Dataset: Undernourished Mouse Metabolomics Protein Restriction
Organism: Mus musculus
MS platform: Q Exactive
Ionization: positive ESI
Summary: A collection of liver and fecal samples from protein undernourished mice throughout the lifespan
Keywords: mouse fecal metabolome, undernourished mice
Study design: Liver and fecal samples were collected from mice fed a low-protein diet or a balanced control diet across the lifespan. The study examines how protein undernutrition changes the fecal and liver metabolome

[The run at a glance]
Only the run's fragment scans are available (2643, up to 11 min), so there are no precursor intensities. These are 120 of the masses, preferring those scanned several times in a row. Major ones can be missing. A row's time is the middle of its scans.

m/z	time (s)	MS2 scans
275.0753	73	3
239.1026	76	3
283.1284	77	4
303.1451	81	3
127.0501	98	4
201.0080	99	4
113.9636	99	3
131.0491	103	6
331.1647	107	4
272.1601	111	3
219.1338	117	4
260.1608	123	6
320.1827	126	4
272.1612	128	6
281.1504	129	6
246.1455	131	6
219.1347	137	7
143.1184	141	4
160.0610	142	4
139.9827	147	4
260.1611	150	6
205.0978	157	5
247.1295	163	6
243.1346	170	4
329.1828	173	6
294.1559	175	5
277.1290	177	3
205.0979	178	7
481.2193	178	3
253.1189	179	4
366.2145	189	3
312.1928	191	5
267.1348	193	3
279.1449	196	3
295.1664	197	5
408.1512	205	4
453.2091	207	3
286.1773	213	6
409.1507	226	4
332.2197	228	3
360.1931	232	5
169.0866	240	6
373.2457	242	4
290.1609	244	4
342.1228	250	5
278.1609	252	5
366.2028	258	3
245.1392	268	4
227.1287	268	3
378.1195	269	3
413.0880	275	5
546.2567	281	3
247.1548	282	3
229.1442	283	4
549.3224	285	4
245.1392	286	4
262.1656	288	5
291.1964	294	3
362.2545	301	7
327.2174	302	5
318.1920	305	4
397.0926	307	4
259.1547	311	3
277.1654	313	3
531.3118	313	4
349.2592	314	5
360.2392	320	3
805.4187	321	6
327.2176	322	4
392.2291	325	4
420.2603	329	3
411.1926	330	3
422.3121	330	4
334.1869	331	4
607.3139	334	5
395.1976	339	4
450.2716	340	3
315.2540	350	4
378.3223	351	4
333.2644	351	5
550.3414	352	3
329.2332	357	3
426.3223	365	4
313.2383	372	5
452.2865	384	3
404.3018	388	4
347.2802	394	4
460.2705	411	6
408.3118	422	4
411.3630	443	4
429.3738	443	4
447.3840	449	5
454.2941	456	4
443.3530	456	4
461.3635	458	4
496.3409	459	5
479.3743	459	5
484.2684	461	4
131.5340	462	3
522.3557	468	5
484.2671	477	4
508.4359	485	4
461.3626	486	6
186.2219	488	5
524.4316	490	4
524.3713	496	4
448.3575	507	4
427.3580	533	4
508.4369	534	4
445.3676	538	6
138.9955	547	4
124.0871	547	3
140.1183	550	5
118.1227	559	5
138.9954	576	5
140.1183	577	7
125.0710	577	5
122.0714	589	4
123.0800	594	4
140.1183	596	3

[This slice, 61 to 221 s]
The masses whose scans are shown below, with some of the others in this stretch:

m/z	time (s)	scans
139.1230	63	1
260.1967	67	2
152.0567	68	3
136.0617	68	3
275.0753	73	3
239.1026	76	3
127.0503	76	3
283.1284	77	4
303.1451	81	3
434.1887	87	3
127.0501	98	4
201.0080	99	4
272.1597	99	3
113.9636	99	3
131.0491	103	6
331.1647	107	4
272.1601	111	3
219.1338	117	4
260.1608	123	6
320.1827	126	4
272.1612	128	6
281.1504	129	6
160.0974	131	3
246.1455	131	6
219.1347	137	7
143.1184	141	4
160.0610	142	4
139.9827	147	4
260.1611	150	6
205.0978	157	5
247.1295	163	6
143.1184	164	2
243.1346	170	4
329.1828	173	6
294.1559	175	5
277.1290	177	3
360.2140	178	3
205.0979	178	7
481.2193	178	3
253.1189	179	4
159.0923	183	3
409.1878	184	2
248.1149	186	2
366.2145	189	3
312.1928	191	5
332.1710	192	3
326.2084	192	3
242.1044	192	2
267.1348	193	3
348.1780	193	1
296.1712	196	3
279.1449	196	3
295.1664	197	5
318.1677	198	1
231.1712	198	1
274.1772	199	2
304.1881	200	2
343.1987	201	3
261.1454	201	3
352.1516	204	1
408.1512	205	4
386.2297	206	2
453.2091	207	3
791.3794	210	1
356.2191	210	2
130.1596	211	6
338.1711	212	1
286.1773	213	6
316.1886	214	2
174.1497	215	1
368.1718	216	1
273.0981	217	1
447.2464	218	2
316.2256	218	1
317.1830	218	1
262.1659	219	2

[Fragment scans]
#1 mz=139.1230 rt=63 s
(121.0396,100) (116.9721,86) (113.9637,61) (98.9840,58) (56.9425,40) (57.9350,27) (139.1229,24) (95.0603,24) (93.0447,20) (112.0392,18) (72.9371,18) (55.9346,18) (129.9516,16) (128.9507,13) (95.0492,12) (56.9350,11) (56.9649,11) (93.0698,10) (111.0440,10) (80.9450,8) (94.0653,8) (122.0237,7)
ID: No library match. No formula scored well. Fragments with one fitting formula: 95.0603 C5H7N2+, 94.0653 C6H8N+, 93.0698 C7H9+.

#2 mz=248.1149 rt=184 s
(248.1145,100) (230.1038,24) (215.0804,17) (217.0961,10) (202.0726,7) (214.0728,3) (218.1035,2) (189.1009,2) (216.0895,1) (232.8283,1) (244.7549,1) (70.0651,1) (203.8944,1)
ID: C11H14N5O2+; most likely C11H13N5O2 as [M+H]+. No structure assigned. Estimated probability 0.77.
Possible structures for C11H13N5O2 [M+H]+ (probability):
  CC(CO)c1cn2c3nc[nH]c3c(=O)n(C)c2n1 (in silico) (17%)
  not listed (83%)
Peaks:
  248.1145: precursor
  230.1038: C11H12N5O+ (loss of H2O)
  218.1035: C10H12N5O+ (loss of CH2O)
  217.0961: C10H11N5O+•
  215.0804: C10H9N5O+•
  214.0728: C10H8N5O+
  202.0726: C9H8N5O+ (loss of C2H6O)

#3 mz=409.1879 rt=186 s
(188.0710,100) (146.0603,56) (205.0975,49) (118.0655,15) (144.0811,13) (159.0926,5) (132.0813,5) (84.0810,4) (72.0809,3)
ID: Composition C22H25N4O4+; not identified further. Estimated probability 1.00. Likely class: Indoles and derivatives.
Peaks:
  205.0975: C11H13N2O2+
  188.0710: C11H10NO2+
  159.0926: C10H11N2+
  146.0603: C9H8NO+
  144.0811: C10H10N+
  132.0813: C9H10N+
  118.0655: C8H8N+

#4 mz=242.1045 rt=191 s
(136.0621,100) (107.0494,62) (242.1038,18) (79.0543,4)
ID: C12H12N5O+; most likely C12H11N5O as [M+H]+. No structure assigned. Estimated probability 1.00. Likely class: Imidazopyrimidines.
Peaks:
  242.1038: precursor
  136.0621: C5H6N5+
  107.0494: C7H7O+

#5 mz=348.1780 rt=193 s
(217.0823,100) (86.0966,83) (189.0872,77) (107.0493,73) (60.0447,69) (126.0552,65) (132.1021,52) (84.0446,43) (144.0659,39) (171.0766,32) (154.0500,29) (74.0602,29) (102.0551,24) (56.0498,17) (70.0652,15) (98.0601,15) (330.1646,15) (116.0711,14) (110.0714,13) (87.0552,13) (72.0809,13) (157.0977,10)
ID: C14H26N3O7+; most likely C14H25N3O7 as [M+H]+. No structure assigned. Estimated probability 0.95.
Peaks:
  217.0823: C8H13N2O5+
  189.0872: C7H13N2O4+
  171.0766: C7H11N2O3+
  157.0977: C7H13N2O2+
  154.0500: C7H8NO3+
  144.0659: C6H10NO3+
  132.1021: C6H14NO2+
  126.0552: C6H8NO2+
  116.0711: C5H10NO2+
  110.0714: C5H8N3+
  107.0493: C7H7O+
  102.0551: C4H8NO2+
  98.0601: C5H8NO+
  87.0552: C3H7N2O+
  86.0966: C5H12N+
  84.0446: C4H6NO+
  74.0602: C3H8NO+
  72.0809: C4H10N+
  70.0652: C4H8N+
  60.0447: C2H6NO+
  56.0498: C3H6N+

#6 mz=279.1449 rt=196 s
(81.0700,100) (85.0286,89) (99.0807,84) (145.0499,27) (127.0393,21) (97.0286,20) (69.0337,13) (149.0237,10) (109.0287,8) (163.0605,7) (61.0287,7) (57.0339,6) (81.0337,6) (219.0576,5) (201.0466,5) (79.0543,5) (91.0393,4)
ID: C12H23O7+; most likely C12H22O7 as [M+H]+. No structure assigned. Estimated probability 0.98. Likely class: Organooxygen compounds.
Possible structures for C12H22O7 [M+H]+ (probability):
  OCC1OC(OC2CCC(O)CC2)C(O)C(O)C1O (14%)
  OCC1OC(OC2CCCCC2O)C(O)C(O)C1O (in silico) (9%)
  not listed (77%)
Peaks:
  163.0605: C6H11O5+
  149.0237: C8H5O3+
  145.0499: C6H9O4+
  127.0393: C6H7O3+
  109.0287: C6H5O2+
  99.0807: C6H11O+
  97.0286: C5H5O2+
  91.0393: C3H7O3+
  85.0286: C4H5O2+
  81.0700: C6H9+
  81.0337: C5H5O+
  79.0543: C6H7+
  69.0337: C4H5O+
  61.0287: C2H5O2+
  57.0339: C3H5O+

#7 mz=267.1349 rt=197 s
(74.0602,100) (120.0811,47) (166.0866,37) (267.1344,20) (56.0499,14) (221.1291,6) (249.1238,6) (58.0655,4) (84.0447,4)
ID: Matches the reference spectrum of H-Thr-Phe-OH. Formula C13H18N2O4, ion [M+H]+, structure CC(O)C(N)C(=O)NC(Cc1ccccc1)C(=O)O. Class: Organic acids and derivatives / Carboxylic acids and derivatives.
Peaks:
  267.1344: precursor
  249.1238: C13H17N2O3+ (loss of H2O)
  221.1291: C12H17N2O2+ (loss of CH2O2)
  166.0866: C9H12NO2+ (piece *NC(Cc1ccccc1)C(=O)O)
  120.0811: C8H10N+ phenylalanine immonium
  84.0447: C4H6NO+
  74.0602: C3H8NO+
  58.0655: C3H8N+
  56.0499: C3H6N+

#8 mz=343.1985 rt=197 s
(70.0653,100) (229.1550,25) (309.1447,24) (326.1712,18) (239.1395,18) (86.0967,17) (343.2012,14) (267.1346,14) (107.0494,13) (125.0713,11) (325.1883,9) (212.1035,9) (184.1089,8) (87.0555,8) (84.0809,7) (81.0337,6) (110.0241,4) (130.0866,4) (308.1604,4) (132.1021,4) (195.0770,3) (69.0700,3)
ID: Composition C15H27N4O5+; not identified further. Estimated probability 1.00.
Peaks:
  343.2012: precursor
  326.1712: C15H24N3O5+ (loss of NH3)
  325.1883: C15H25N4O4+ (loss of H2O)
  308.1604: C15H22N3O4+ (loss of H2O + NH3)
  267.1346: C13H19N2O4+ (loss of C2H8N2O)
  239.1395: C12H19N2O3+
  229.1550: C11H21N2O3+
  212.1035: C9H14N3O3+
  184.1089: C8H14N3O2+
  130.0866: C6H12NO2+
  125.0713: C6H9N2O+
  110.0241: C5H4NO2+
  107.0494: C7H7O+
  87.0555: C3H7N2O+
  86.0967: C5H12N+
  84.0809: C5H10N+
  81.0337: C5H5O+
  70.0653: C4H8N+

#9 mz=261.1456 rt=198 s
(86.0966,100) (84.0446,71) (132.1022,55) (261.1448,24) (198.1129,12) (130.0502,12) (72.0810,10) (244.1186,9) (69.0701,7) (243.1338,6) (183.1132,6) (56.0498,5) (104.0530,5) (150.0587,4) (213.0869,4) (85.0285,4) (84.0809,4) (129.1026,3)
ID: C11H20N2O5, [M+H]+: gamma-Glutamylleucine or an isomer (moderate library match). CC(C)CC(NC(=O)CCC(N)C(=O)O)C(=O)O. (Organic acids and derivatives > Carboxylic acids and derivatives).
Peaks:
  261.1448: precursor
  244.1186: C11H18NO5+ (loss of NH3)
  243.1338: C11H19N2O4+ (loss of H2O)
  198.1129: C10H16NO3+ (loss of CH5NO2)
  132.1022: C6H14NO2+
  130.0502: C5H8NO3+
  86.0966: C5H12N+
  84.0446: C4H6NO+
  56.0498: C3H6N+

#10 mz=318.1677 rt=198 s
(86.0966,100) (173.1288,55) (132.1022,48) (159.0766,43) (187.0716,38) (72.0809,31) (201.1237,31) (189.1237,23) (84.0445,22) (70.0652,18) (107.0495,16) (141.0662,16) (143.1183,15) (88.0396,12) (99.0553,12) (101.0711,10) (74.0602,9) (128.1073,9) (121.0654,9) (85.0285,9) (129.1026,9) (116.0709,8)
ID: C13H24N3O6+; most likely C13H23N3O6 as [M+H]+. No structure assigned. Estimated probability 0.96.
Peaks:
  201.1237: C9H17N2O3+
  189.1237: C8H17N2O3+
  187.0716: C7H11N2O4+
  173.1288: C8H17N2O2+
  159.0766: C6H11N2O3+
  143.1183: C7H15N2O+
  141.0662: C6H9N2O2+
  132.1022: C6H14NO2+
  129.1026: C6H13N2O+
  128.1073: C7H14NO+
  121.0654: C8H9O+
  116.0709: C5H10NO2+
  107.0495: C7H7O+
  101.0711: C4H9N2O+
  99.0553: C4H7N2O+
  88.0396: C3H6NO2+
  86.0966: C5H12N+
  85.0285: C4H5O2+
  84.0445: C4H6NO+
  74.0602: C3H8NO+
  72.0809: C4H10N+
  70.0652: C4H8N+

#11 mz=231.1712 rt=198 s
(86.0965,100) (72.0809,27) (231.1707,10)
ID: Composition C11H23N2O3+; not identified further. Estimated probability 1.00. Likely class: Carboxylic acids and derivatives.
Peaks:
  231.1707: precursor
  86.0965: C5H12N+
  72.0809: C4H10N+

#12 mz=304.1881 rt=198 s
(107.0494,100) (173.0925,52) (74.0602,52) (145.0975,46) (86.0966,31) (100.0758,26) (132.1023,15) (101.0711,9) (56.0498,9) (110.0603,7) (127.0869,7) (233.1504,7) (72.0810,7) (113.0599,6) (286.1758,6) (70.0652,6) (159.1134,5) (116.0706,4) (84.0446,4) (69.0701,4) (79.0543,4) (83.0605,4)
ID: C13H26N3O5+; most likely C13H25N3O5 as [M+H]+. No structure assigned. Estimated probability 0.94.
Peaks:
  286.1758: C13H24N3O4+ (loss of H2O)
  233.1504: C10H21N2O4+ (loss of C3H5NO)
  173.0925: C7H13N2O3+
  159.1134: C7H15N2O2+
  145.0975: C6H13N2O2+
  132.1023: C6H14NO2+
  127.0869: C6H11N2O+
  116.0706: C5H10NO2+
  113.0599: C6H9O2+
  110.0603: C6H8NO+
  107.0494: C7H7O+
  101.0711: C4H9N2O+
  100.0758: C5H10NO+
  86.0966: C5H12N+
  84.0446: C4H6NO+
  79.0543: C6H7+
  74.0602: C3H8NO+
  72.0810: C4H10N+
  70.0652: C4H8N+
  69.0701: C5H9+
  56.0498: C3H6N+

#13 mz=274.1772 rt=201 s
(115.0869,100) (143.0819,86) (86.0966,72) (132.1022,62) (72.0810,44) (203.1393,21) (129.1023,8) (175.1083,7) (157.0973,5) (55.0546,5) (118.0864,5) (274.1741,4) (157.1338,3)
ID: C12H24N3O4+; most likely C12H23N3O4 as [M+H]+. No structure assigned. Estimated probability 0.98.
Peaks:
  274.1741: precursor
  203.1393: C9H19N2O3+ (loss of C3H5NO)
  175.1083: C7H15N2O3+ (loss of C5H9NO)
  157.0973: C7H13N2O2+
  143.0819: C6H11N2O2+
  132.1022: C6H14NO2+
  129.1023: C6H13N2O+
  118.0864: C5H12NO2+
  115.0869: C5H11N2O+
  86.0966: C5H12N+
  72.0810: C4H10N+
  55.0546: C4H7+

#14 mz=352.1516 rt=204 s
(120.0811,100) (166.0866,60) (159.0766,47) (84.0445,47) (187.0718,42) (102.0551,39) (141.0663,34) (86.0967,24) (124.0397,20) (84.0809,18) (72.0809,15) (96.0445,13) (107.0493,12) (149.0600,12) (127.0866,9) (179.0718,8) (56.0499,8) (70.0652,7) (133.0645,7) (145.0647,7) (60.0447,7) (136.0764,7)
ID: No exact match. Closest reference: Glu-Val-Phe, CC(C)C(NC(=O)C(N)CCC(=O)O)C(=O)NC(Cc1ccccc1)C(=O)O ([M+H]+ 394.1973), shifted by -42.0470 (-C3H6). (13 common, 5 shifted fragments) That gives C16H21N3O6 ([M+H]+). The formula is firmer than the structure.
Peaks:
  187.0718: C7H11N2O4+
  166.0866: C9H12NO2+
  159.0766: C6H11N2O3+
  149.0600: C9H9O2+
  141.0663: C6H9N2O2+
  136.0764: C8H10NO+
  133.0645: C9H9O+
  124.0397: C6H6NO2+
  120.0811: C8H10N+
  102.0551: C4H8NO2+
  96.0445: C5H6NO+
  86.0967: C5H12N+
  84.0809: C5H10N+
  84.0445: C4H6NO+
  72.0809: C4H10N+
  70.0652: C4H8N+
  60.0447: C2H6NO+
  56.0499: C3H6N+

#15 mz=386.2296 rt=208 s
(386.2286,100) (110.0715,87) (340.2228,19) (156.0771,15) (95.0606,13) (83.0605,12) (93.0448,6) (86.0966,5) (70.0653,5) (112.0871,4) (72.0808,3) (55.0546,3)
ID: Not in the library, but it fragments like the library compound (CCCCCC(C)NC(Cc1cnc[nH]1)C(=O)O) offset by +132.0423 = +C5H8O4. (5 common, 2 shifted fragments) Ion C18H32N3O6+, neutral C18H31N3O6. The formula is firmer than the structure.
Peaks:
  386.2286: precursor
  340.2228: C17H30N3O4+ (loss of CH2O2)
  156.0771: C6H10N3O2+
  112.0871: C5H10N3+
  110.0715: C5H8N3+
  95.0606: C5H7N2+
  93.0448: C5H5N2+
  83.0605: C4H7N2+

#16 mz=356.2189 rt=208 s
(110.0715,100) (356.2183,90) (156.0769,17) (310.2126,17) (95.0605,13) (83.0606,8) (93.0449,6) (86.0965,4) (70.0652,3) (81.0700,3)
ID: C17H30N3O5+; most likely C17H29N3O5 as [M+H]+. No structure assigned. Estimated probability 0.88. Likely class: Carboxylic acids and derivatives.
Peaks:
  356.2183: precursor
  310.2126: C16H28N3O3+ (loss of CH2O2)
  156.0769: C6H10N3O2+
  110.0715: C5H8N3+
  95.0605: C5H7N2+
  93.0449: C5H5N2+
  83.0606: C4H7N2+

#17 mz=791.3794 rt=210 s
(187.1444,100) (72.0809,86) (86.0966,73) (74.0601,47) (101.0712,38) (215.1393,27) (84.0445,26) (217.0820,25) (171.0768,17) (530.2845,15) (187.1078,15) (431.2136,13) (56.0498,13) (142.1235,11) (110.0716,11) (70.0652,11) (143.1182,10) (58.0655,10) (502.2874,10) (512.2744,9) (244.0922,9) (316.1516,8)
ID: C32H55N8O15+; most likely C32H54N8O15 as [M+H]+. No structure assigned. Estimated probability 0.87. Likely class: Carboxylic acids and derivatives.
Peaks:
  217.0820: C8H13N2O5+
  215.1393: C10H19N2O3+
  187.1444: C9H19N2O2+
  187.1078: C8H15N2O3+
  171.0768: C7H11N2O3+
  143.1182: C7H15N2O+
  142.1235: C8H16NO+
  110.0716: C5H8N3+
  101.0712: C4H9N2O+
  86.0966: C5H12N+
  84.0445: C4H6NO+
  74.0601: C3H8NO+
  72.0809: C4H10N+
  70.0652: C4H8N+
  58.0655: C3H8N+
  56.0498: C3H6N+

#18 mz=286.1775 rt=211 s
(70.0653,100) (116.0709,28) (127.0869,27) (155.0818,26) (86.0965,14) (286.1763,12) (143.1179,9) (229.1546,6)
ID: C13H24N3O4+; most likely C13H23N3O4 as [M+H]+. No structure assigned. Estimated probability 0.98.
Possible structures for C13H23N3O4 [M+H]+ (probability):
  Gly-Pro-Ile, CCC(C)C(NC(=O)C1CCCN1C(=O)CN)C(=O)O (16%)
  Gly-Pro-Leu, CC(C)CC(NC(=O)C1CCCN1C(=O)CN)C(=O)O (10%)
  not listed (74%)
Peaks:
  286.1763: precursor
  229.1546: C11H21N2O3+ (loss of C2H3NO)
  155.0818: C7H11N2O2+
  143.1179: C7H15N2O+
  127.0869: C6H11N2O+
  116.0709: C5H10NO2+
  86.0965: C5H12N+
  70.0653: C4H8N+

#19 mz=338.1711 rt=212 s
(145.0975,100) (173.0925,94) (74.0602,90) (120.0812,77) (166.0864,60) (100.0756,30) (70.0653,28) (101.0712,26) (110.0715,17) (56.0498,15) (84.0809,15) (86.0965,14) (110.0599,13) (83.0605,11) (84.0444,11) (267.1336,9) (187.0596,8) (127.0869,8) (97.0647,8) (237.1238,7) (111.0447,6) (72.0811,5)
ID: Tentatively Thr-Ala-Phe, CC(NC(=O)C(N)C(C)O)C(=O)NC(Cc1ccccc1)C(=O)O or a related isomer (C16H23N3O5, [M+H]+). Estimated probability 0.52.
Possible structures for C16H23N3O5 [M+H]+ (probability):
  Thr-Ala-Phe, CC(NC(=O)C(N)C(C)O)C(=O)NC(Cc1ccccc1)C(=O)O (27%)
  Ala-Thr-Phe, CC(N)C(=O)NC(C(=O)NC(Cc1ccccc1)C(=O)O)C(C)O (5%)
  not listed (68%)
Peaks:
  267.1336: C13H19N2O4+ (loss of C3H5NO)
  237.1238: C12H17N2O3+
  187.0596: C8H11O5+
  173.0925: C7H13N2O3+
  166.0864: C9H12NO2+
  145.0975: C6H13N2O2+
  127.0869: C6H11N2O+
  120.0812: C8H10N+
  111.0447: C6H7O2+
  110.0715: C5H8N3+
  110.0599: C6H8NO+
  101.0712: C4H9N2O+
  100.0756: C5H10NO+
  97.0647: C6H9O+
  86.0965: C5H12N+
  84.0809: C5H10N+
  84.0444: C4H6NO+
  83.0605: C4H7N2+
  74.0602: C3H8NO+
  72.0811: C4H10N+
  70.0653: C4H8N+
  56.0498: C3H6N+

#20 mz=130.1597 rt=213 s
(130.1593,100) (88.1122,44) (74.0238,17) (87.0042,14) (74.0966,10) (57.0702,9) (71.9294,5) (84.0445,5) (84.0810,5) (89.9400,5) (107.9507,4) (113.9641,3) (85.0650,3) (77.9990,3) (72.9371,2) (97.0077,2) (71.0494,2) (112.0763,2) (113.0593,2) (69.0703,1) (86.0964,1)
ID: Composition C8H20N+; not identified further. Estimated probability 1.00. Likely class: Organonitrogen compounds.
Peaks:
  130.1593: precursor
  88.1122: C5H14N+ (loss of C3H6)
  74.0966: C4H12N+ (loss of C4H8)
  57.0702: C4H9+ (loss of C4H11N)

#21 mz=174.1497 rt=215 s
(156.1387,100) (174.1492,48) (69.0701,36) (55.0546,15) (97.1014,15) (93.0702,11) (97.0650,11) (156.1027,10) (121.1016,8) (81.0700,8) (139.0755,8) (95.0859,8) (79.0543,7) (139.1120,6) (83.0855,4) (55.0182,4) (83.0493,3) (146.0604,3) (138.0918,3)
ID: [M+H]+ of C9H19NO2; best candidate, uncertain: 9-aminononanoic acid, NCCCCCCCCC(=O)O. Estimated probability 0.66.
Possible structures for C9H19NO2 [M+H]+ (probability):
  9-aminononanoic acid, NCCCCCCCCC(=O)O (66%)
  not listed (34%)
Peaks:
  174.1492: precursor
  156.1387: C9H18NO+ (loss of H2O)
  139.1120: C9H15O+ (loss of H2O + NH3)
  121.1016: C9H13+ (loss of 2 H2O + NH3)
  97.1014: C7H13+ (loss of C2H7NO2)
  97.0650: C6H9O+
  95.0859: C7H11+
  93.0702: C7H9+
  81.0700: C6H9+
  79.0543: C6H7+
  69.0701: C5H9+
  55.0546: C4H7+

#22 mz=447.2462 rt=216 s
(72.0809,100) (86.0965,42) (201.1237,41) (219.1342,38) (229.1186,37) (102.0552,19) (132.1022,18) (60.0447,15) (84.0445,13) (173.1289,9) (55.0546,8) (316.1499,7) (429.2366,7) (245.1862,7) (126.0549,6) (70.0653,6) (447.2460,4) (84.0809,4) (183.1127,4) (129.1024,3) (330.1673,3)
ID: C19H35N4O8+; most likely C19H34N4O8 as [M+H]+. No structure assigned. Estimated probability 1.00.
Possible structures for C19H34N4O8 [M+H]+ (probability):
  CC(C)CC(NC(=O)C(CO)NC(=O)C(CCC(=O)O)NC(=O)C(N)C(C)C)C(=O)O (in silico) (19%)
  not listed (81%)
Peaks:
  447.2460: precursor
  429.2366: C19H33N4O7+ (loss of H2O)
  316.1499: C13H22N3O6+
  245.1862: C12H25N2O3+
  229.1186: C10H17N2O4+
  219.1342: C9H19N2O4+
  201.1237: C9H17N2O3+
  173.1289: C8H17N2O2+
  132.1022: C6H14NO2+
  126.0549: C6H8NO2+
  102.0552: C4H8NO2+
  86.0965: C5H12N+
  84.0809: C5H10N+
  84.0445: C4H6NO+
  72.0809: C4H10N+
  70.0653: C4H8N+
  60.0447: C2H6NO+
  55.0546: C4H7+

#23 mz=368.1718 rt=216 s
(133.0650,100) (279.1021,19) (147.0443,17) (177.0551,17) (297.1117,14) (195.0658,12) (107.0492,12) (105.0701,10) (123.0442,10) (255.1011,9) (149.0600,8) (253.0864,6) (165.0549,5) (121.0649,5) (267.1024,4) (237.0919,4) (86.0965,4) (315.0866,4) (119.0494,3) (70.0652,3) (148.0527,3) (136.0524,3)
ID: C18H26NO7+; most likely C18H22O7 as [M+NH4]+. No structure assigned. Estimated probability 0.97.
Possible structures for C18H22O7 [M+NH4]+ (probability):
  Oc1ccc(C(O)C(O)COCC(O)C(O)c2ccc(O)cc2)cc1 (21%)
  OCC(O)C(O)c1ccc(OC(CO)C(O)c2ccccc2)c(O)c1 (in silico) (3%)
  not listed (76%)
Peaks:
  297.1117: C18H17O4+
  279.1021: C18H15O3+
  267.1024: C17H15O3+
  255.1011: C16H15O3+
  253.0864: C16H13O3+
  237.0919: C16H13O2+
  195.0658: C10H11O4+
  177.0551: C10H9O3+
  165.0549: C9H9O3+
  149.0600: C9H9O2+
  147.0443: C9H7O2+
  133.0650: C9H9O+
  123.0442: C7H7O2+
  121.0649: C8H9O+
  107.0492: C7H7O+
  105.0701: C8H9+

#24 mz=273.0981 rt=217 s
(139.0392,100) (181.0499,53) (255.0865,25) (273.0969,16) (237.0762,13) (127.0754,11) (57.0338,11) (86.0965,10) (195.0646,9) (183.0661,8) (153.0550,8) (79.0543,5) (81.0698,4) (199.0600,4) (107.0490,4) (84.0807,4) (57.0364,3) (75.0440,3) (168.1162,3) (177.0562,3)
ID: Level 4: C12H16O7 | [M+H]+.
Peaks:
  273.0969: precursor
  255.0865: C12H15O6+ (loss of H2O)
  237.0762: C12H13O5+ (loss of 2 H2O)
  195.0646: C10H11O4+ (loss of C2H6O3)
  183.0661: C9H11O4+ (loss of C3H6O3)
  181.0499: C9H9O4+ (loss of C3H8O3)
  153.0550: C8H9O3+
  139.0392: C7H7O3+
  127.0754: C7H11O2+
  79.0543: C6H7+
  57.0338: C3H5O+

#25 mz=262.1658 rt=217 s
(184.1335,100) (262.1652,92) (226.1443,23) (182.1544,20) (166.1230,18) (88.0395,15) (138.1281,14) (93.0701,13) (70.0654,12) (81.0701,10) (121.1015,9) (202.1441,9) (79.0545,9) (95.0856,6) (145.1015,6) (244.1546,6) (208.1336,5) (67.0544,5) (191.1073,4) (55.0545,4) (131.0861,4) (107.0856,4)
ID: Composition C12H24NO5+; not identified further. Estimated probability 1.00.
Peaks:
  262.1652: precursor
  244.1546: C12H22NO4+ (loss of H2O)
  226.1443: C12H20NO3+ (loss of 2 H2O)
  208.1336: C12H18NO2+ (loss of 3 H2O)
  202.1441: C10H20NO3+ (loss of C2H4O2)
  191.1073: C12H15O2+
  184.1335: C10H18NO2+ (loss of C2H6O3)
  182.1544: C11H20NO+ (loss of CH4O4)
  166.1230: C10H16NO+
  145.1015: C11H13+
  138.1281: C9H16N+
  131.0861: C10H11+
  121.1015: C9H13+
  95.0856: C7H11+
  93.0701: C7H9+
  88.0395: C3H6NO2+
  81.0701: C6H9+
  79.0545: C6H7+
  70.0654: C4H8N+
  67.0544: C5H7+
  55.0545: C4H7+

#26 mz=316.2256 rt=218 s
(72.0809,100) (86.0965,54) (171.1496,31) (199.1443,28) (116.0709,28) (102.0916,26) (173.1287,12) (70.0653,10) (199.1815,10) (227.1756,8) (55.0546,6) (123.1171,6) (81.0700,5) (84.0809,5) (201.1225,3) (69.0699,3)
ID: C15H30N3O4+; most likely C15H29N3O4 as [M+H]+. No structure assigned. Estimated probability 0.97.
Peaks:
  227.1756: C12H23N2O2+ (loss of C3H7NO2)
  199.1815: C11H23N2O+
  199.1443: C10H19N2O2+
  173.1287: C8H17N2O2+
  171.1496: C9H19N2O+
  123.1171: C9H15+
  116.0709: C5H10NO2+
  102.0916: C5H12NO+
  86.0965: C5H12N+
  84.0809: C5H10N+
  81.0700: C6H9+
  72.0809: C4H10N+
  70.0653: C4H8N+
  55.0546: C4H7+

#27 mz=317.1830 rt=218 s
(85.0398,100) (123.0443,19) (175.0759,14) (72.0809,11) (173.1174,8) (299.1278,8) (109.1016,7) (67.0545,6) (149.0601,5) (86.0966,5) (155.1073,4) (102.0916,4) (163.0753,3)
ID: C13H25N4O5+ fits the precursor's mass; [M+H]+ of C13H24N4O5. Structure not assigned.
Peaks:
  175.0759: C11H11O2+
  173.1174: C9H17O3+
  155.1073: C9H15O2+
  149.0601: C9H9O2+
  123.0443: C7H7O2+
  109.1016: C8H13+
  86.0966: C5H12N+
  85.0398: C3H5N2O+
  72.0809: C4H10N+
  67.0545: C5H7+

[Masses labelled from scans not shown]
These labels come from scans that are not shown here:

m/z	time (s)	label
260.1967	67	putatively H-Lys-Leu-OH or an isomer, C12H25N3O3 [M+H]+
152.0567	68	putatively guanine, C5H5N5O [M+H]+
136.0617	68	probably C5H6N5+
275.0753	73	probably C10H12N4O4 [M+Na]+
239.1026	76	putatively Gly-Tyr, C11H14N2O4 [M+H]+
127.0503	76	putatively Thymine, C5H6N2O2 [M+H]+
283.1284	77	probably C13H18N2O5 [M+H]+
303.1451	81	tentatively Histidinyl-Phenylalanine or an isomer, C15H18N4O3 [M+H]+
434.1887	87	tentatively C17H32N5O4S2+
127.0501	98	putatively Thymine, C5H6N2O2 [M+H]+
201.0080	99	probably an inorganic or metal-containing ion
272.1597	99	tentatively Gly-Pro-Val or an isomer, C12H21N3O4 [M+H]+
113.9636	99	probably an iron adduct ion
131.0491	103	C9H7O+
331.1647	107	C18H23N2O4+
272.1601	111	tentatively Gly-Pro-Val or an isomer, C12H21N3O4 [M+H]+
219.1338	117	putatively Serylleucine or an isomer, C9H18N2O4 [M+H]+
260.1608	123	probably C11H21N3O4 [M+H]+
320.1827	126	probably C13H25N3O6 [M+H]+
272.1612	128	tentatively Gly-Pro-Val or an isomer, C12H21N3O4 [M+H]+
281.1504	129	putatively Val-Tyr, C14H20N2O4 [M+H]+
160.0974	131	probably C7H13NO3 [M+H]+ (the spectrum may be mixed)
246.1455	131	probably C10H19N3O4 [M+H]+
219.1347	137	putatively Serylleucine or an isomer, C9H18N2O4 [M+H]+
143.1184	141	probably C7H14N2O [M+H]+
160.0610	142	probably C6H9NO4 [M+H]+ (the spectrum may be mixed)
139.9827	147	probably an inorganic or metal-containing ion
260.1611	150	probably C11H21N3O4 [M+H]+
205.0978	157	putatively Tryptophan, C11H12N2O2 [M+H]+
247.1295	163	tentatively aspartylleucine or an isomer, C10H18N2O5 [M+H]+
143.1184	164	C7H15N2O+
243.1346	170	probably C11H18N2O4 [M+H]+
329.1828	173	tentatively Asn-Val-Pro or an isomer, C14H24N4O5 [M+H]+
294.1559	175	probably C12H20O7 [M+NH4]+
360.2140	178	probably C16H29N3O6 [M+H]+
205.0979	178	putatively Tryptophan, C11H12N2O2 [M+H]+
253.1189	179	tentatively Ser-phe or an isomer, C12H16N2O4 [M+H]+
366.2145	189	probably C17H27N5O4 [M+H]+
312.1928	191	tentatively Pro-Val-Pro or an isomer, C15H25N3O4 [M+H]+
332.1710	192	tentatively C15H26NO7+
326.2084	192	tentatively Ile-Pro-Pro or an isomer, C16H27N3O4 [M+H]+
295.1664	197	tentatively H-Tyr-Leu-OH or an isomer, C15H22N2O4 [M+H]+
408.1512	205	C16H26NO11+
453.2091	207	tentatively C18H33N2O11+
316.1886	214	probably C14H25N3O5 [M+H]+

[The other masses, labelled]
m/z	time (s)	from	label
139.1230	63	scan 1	no label
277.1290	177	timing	probably [M+H]+ of the molecule that gives 294.1559 (C12H20O7)
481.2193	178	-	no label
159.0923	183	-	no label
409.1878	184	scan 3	C22H25N4O4+
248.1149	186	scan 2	probably C11H13N5O2 [M+H]+
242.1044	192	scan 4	probably C12H11N5O [M+H]+
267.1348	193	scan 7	putatively H-Thr-Phe-OH, C13H18N2O4 [M+H]+
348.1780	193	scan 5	probably C14H25N3O7 [M+H]+
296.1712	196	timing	probably [M+NH4]+ of the molecule that gives 279.1449 (C12H22O7)
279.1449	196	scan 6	probably C12H22O7 [M+H]+
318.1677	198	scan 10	probably C13H23N3O6 [M+H]+
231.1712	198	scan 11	C11H23N2O3+
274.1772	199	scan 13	probably C12H23N3O4 [M+H]+
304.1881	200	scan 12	probably C13H25N3O5 [M+H]+
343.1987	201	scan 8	C15H27N4O5+
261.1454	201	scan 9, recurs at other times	tentatively gamma-Glutamylleucine or an isomer, C11H20N2O5 [M+H]+ (perhaps background, or a peak's tail)
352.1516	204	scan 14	probably C16H21N3O6 [M+H]+
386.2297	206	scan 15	C18H32N3O6+
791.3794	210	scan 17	probably C32H54N8O15 [M+H]+
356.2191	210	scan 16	probably C17H29N3O5 [M+H]+
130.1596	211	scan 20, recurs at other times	C8H20N+ (perhaps background, or a peak's tail)
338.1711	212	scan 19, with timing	tentatively Thr-Ala-Phe or an isomer, C16H23N3O5 [M+H]+, though it may just be [M+Na]+ of the molecule that gives 316.1886 (C14H25N3O5)
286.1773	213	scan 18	probably C13H23N3O4 [M+H]+
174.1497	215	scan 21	tentatively 9-aminononanoic acid, C9H19NO2 [M+H]+
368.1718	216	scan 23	probably C18H22O7 [M+NH4]+
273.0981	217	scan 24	probably C12H16O7 [M+H]+
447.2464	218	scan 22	probably C19H34N4O8 [M+H]+
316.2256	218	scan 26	probably C15H29N3O4 [M+H]+
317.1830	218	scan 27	probably C13H24N4O5 [M+H]+
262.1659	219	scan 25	C12H24NO5+

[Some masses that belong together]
- At 175 s, 2 masses probably come from one molecule, C12H20O7: 294.1559 [M+NH4]+ and 277.1290 [M+H]+.
- At 196 s, 2 masses probably come from one molecule, C12H22O7: 279.1449 [M+H]+ and 296.1712 [M+NH4]+.